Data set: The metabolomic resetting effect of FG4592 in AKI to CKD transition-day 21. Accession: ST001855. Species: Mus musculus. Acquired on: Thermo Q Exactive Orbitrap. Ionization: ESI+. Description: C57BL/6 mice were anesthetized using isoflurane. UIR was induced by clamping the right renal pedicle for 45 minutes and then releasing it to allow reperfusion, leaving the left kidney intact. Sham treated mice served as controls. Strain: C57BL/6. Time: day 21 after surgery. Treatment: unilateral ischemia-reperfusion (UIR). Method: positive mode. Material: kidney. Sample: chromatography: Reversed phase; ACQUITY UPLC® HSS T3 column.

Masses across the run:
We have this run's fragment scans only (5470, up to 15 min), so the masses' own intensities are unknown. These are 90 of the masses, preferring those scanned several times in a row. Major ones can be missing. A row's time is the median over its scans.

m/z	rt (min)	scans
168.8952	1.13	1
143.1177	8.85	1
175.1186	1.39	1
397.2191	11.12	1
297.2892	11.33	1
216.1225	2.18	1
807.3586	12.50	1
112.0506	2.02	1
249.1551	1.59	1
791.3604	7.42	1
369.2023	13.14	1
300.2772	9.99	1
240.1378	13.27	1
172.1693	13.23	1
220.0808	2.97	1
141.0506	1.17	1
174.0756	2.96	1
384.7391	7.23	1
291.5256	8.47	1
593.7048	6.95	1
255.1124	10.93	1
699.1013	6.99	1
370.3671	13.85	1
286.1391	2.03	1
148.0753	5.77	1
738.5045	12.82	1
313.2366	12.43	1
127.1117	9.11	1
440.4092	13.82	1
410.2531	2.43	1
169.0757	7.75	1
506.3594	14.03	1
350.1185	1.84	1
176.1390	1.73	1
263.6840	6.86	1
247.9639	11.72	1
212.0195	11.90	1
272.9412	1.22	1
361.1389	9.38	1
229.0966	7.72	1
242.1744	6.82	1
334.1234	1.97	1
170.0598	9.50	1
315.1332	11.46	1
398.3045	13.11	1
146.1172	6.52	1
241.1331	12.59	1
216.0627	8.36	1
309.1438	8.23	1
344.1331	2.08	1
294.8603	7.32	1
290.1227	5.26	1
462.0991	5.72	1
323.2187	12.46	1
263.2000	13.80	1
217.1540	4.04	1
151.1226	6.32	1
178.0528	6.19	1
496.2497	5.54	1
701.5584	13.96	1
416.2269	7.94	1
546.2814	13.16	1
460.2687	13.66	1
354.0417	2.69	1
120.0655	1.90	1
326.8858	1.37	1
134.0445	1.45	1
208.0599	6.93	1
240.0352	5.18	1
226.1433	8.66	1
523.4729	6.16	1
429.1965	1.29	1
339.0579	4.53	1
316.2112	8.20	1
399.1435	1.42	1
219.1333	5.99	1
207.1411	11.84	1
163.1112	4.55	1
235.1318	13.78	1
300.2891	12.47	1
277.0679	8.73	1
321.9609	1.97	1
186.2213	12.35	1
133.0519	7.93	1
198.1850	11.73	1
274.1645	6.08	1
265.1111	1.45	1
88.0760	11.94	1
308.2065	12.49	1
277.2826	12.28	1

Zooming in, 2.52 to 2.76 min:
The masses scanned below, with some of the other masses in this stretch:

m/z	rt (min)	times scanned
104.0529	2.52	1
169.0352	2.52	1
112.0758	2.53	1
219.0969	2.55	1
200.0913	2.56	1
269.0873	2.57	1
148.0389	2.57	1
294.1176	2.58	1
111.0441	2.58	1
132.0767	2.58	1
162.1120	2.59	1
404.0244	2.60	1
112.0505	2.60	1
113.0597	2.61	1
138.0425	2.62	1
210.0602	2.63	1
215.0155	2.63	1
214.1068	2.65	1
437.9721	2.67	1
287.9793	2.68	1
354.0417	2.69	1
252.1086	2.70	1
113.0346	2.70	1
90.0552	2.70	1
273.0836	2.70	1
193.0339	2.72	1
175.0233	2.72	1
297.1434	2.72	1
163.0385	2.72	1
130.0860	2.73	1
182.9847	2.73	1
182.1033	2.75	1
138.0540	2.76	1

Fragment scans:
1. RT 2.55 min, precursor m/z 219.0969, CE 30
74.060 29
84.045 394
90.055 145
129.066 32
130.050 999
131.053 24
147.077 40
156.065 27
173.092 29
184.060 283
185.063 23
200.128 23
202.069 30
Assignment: Ion C8H15N2O5+, likely [M+H]+ of C8H14N2O5; structure open. Estimated probability 0.98. Class: Carboxylic acids and derivatives.
Fragment ions:
184.060: C8H10NO4+ (H2O + NH3 lost)
147.077: C5H11N2O3+ (C3H4O2 lost)
130.050: C5H8NO3+ (C3H7NO2 lost)
90.055: C3H8NO2+
84.045: C4H6NO+
Candidates for C8H14N2O5 [M+H]+, with the chance of each:
49% N-lactoylglutamine, CC(O)C(=O)NC(CCC(N)=O)C(=O)O
51% something else

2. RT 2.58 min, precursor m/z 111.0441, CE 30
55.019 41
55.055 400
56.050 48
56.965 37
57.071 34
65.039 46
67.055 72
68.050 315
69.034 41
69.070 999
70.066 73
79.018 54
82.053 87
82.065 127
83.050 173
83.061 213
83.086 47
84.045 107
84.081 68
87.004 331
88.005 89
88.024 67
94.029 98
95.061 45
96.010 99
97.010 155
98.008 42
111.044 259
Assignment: Ion C6H7O2+, likely [M+H]+ of C6H6O2; structure open. Some main peaks are unassigned, so the spectrum may be mixed. The spectrum may be mixed.

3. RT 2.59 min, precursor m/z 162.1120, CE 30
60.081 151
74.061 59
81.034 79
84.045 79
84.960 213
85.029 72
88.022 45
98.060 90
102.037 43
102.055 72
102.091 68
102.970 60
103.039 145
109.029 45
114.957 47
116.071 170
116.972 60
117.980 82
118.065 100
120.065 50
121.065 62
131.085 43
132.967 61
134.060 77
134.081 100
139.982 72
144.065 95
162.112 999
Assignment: Tentative composition C7H16NO3+. Estimated probability 0.86. The spectrum may be mixed.
Fragment ions:
162.112: C7H16NO3+ (precursor)
134.081: C5H12NO3+ (C2H4 lost)
120.065: C4H10NO3+ (C3H6 lost)
116.071: C5H10NO2+ (C2H6O lost)
103.039: C4H7O3+ (C3H9N lost)
102.091: C5H12NO+ (C2H4O2 lost)
102.055: C4H8NO2+ (C3H8O lost)
98.060: C5H8NO+
85.029: C4H5O2+
84.045: C4H6NO+
81.034: C5H5O+
74.061: C3H8NO+ (C4H8O2 lost)
60.081: C3H10N+

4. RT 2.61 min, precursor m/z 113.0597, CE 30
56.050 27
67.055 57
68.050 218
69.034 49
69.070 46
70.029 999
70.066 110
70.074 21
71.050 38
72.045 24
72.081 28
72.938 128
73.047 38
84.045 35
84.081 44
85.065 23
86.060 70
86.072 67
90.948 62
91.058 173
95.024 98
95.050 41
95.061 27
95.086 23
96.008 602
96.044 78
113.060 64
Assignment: Low-mass fragments fit 70.029 C3H4NO+, 68.050 C4H6N+, 67.055 C5H7+. The spectrum may be mixed.

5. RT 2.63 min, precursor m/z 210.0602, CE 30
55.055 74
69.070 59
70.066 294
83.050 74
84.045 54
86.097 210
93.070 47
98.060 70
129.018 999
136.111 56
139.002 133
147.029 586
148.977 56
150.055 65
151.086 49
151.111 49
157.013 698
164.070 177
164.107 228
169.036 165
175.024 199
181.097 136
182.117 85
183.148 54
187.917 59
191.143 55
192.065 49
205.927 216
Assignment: Ion formula C6H12NO7+; adduct and structure open. Estimated probability 1.00.
Fragment ions:
175.024: C6H7O6+ (H2O + NH3 lost)
157.013: C6H5O5+ (2 H2O + NH3 lost)
147.029: C5H7O5+ (CH5NO2 lost)
129.018: C5H5O4+
83.050: C5H7O+
69.070: C5H9+
55.055: C4H7+

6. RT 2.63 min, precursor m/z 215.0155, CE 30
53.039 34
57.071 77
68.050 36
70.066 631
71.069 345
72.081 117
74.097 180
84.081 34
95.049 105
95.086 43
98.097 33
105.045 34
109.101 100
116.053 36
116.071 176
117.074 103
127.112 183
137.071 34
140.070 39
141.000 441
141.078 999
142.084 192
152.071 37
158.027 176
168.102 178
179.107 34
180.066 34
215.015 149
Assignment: Unassigned.

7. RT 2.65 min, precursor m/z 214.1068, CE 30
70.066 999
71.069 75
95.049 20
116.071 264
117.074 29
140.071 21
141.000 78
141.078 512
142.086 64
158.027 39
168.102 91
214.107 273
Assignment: Ion C10H16NO4+, likely [M+H]+ of C10H15NO4; structure open. Estimated probability 0.93. Class: Carboxylic acids and derivatives.
Fragment ions:
214.107: C10H16NO4+ (precursor)
168.102: C9H14NO2+ (CH2O2 lost)
142.086: C7H12NO2+ (C3H4O2 lost)
116.071: C5H10NO2+ (C5H6O2 lost)
70.066: C4H8N+

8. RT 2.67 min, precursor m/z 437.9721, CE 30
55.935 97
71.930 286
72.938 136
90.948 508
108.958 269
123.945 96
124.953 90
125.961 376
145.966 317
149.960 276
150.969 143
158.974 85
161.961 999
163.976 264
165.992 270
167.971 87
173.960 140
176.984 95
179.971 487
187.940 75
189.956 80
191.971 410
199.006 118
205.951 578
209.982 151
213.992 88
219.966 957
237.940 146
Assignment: Reads as inorganic or metal-containing ion. Estimated probability 0.80.

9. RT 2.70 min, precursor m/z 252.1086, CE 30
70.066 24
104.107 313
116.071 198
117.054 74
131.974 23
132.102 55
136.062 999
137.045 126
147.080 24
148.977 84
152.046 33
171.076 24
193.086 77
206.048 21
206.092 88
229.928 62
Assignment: [M+H]+ of C10H13N5O3; probably Deoxyadenosine, Nc1ncnc2c1ncn2C1CC(O)C(CO)O1 or a near isomer. Estimated probability 0.72.
Fragment ions:
137.045: C5H5N4O+
136.062: C5H6N5+
117.054: C5H9O3+
116.071: C5H10NO2+
Candidates for C10H13N5O3 [M+H]+, with the chance of each:
25% Deoxyadenosine, Nc1ncnc2c1ncn2C1CC(O)C(CO)O1
75% something else

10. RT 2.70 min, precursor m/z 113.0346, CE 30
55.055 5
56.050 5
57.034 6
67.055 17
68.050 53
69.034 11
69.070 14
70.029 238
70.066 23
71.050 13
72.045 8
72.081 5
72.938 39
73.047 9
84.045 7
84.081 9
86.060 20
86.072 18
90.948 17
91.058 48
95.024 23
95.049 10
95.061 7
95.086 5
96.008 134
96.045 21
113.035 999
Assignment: Tentatively Uracil, O=c1cc[nH]c(=O)[nH]1 (C4H4N2O2, [M+H]+). Estimated probability 0.56.
Fragment ions:
113.035: C4H5N2O2+ (precursor)
96.008: C4H2NO2+ (NH3 lost)
95.024: C4H3N2O+ (H2O lost)
70.029: C3H4NO+ (HNCO lost)
Candidates for C4H4N2O2 [M+H]+, with the chance of each:
56% Uracil, O=c1cc[nH]c(=O)[nH]1
44% something else

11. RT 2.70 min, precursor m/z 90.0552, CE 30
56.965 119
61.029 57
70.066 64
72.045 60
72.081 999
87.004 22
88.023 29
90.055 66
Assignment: Ion formula C3H8NO2+; adduct and structure open. Some main peaks are unassigned, so the spectrum may be mixed.

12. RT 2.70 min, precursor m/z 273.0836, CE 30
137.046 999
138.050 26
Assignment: Likely Hypoxanthine, Oc1ncnc2nc[nH]c12 (C5H4N4O, [2M+H]+). This ion alone may not settle the call. Estimated probability 0.71.
Fragment ions:
137.046: C5H5N4O+

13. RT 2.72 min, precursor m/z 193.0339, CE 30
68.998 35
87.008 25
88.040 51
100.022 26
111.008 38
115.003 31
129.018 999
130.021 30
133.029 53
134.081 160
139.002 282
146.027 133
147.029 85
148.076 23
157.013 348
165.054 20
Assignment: [M+H]+ of Citric acid (C6H8O7); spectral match. O=C(O)CC(O)(CC(=O)O)C(=O)O Regioisomers cannot be ruled out by MS2. Belongs to Organic acids and derivatives / Carboxylic acids and derivatives.
Fragment ions:
157.013: C6H5O5+ (2 H2O lost)
147.029: C5H7O5+ (CH2O2 lost)
129.018: C5H5O4+ (CH2O2 + H2O lost)
115.003: C4H3O4+ (C2H6O3 lost)
111.008: C5H3O3+
68.998: C3HO2+

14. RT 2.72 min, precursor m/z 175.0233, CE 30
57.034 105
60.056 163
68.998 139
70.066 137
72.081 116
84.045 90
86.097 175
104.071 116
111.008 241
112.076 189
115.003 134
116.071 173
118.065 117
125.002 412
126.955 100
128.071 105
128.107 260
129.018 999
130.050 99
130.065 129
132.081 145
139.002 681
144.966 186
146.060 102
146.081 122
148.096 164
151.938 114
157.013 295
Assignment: Mass differences fit H2O to 157.013, 2 H2O to 139.002, CH2O2 to 129.018, CH2O2 + H2O to 111.008. Low-mass fragments fit 115.003 C4H3O4+, 111.008 C5H3O3+, 57.034 C3H5O+.

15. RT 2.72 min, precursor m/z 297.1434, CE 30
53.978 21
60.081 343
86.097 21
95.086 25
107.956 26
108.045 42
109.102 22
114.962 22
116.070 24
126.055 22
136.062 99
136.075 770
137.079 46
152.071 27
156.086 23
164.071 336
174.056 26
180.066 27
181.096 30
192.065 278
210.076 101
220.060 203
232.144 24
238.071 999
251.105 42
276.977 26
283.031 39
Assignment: Mass differences fit C3H9N to 238.071. Low-mass fragments fit 136.062 C5H6N5+, 60.081 C3H10N+. Candidate ion formulas, none certain: C14H21N2O5+ 0.35.

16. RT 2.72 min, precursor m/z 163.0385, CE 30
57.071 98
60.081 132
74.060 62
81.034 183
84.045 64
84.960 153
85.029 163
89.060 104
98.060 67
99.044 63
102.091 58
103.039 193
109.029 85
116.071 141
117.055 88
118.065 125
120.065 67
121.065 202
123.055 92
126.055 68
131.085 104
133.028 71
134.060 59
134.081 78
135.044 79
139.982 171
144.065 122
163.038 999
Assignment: Ion formula C9H7O3+; adduct and structure open. This ion alone may not settle the call. The spectrum may be mixed.

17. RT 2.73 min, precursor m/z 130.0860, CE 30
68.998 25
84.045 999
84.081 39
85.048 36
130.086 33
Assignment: Tentatively Pipecolic acid, O=C(O)C1CCCCN1 (C6H11NO2, [M+H]+). Estimated probability 0.65. Class: Carboxylic acids and derivatives. The spectrum may be mixed.
Fragment ions:
130.086: C6H12NO2+ (precursor)
84.045: C4H6NO+ (C2H6O lost)
Candidates for C6H11NO2 [M+H]+, with the chance of each:
65% Pipecolic acid, O=C(O)C1CCCCN1
35% something else

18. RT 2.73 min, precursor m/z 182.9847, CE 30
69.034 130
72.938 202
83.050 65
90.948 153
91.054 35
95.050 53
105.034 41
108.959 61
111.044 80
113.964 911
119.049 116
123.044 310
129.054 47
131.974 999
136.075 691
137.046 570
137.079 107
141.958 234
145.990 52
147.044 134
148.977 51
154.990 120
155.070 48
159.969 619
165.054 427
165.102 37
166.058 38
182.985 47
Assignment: Probably not a sample metabolite as such: iron adduct ion, FeC5H7N2O2+. Estimated probability 0.77.

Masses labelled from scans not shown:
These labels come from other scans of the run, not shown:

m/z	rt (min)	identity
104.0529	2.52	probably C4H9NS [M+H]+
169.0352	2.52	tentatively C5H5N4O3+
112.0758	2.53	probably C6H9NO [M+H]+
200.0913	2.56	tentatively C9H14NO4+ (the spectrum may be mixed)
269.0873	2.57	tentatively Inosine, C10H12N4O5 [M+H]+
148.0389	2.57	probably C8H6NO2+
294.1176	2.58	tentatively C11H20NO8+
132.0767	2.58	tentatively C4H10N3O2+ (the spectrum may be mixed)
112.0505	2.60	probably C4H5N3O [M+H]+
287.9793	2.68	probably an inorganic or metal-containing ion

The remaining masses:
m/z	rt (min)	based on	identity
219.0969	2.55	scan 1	probably C8H14N2O5 [M+H]+
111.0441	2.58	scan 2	probably C6H6O2 [M+H]+ (the spectrum may be mixed)
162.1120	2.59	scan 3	tentatively C7H16NO3+ (the spectrum may be mixed)
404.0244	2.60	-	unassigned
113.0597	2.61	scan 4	unassigned
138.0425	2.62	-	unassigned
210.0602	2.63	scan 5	C6H12NO7+
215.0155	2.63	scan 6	unassigned
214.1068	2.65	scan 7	probably C10H15NO4 [M+H]+
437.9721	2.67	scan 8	probably an inorganic or metal-containing ion
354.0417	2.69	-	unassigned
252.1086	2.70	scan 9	likely Deoxyadenosine or an isomer, C10H13N5O3 [M+H]+
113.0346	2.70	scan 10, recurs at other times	tentatively Uracil, C4H4N2O2 [M+H]+ (perhaps background, or a peak's tail)
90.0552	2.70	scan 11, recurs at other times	probably C3H8NO2+ (the spectrum may be mixed) (perhaps background, or a peak's tail)
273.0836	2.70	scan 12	likely Hypoxanthine, C5H4N4O [2M+H]+
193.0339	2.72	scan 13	putatively Citric acid, C6H8O7 [M+H]+
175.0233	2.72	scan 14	unassigned
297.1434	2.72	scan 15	unassigned
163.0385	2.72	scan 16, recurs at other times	probably C9H7O3+ (the spectrum may be mixed) (perhaps background, or a peak's tail)
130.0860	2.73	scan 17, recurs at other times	tentatively Pipecolic acid, C6H11NO2 [M+H]+ (the spectrum may be mixed) (perhaps background, or a peak's tail)
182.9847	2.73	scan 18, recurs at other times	probably an iron adduct ion (perhaps background, or a peak's tail)
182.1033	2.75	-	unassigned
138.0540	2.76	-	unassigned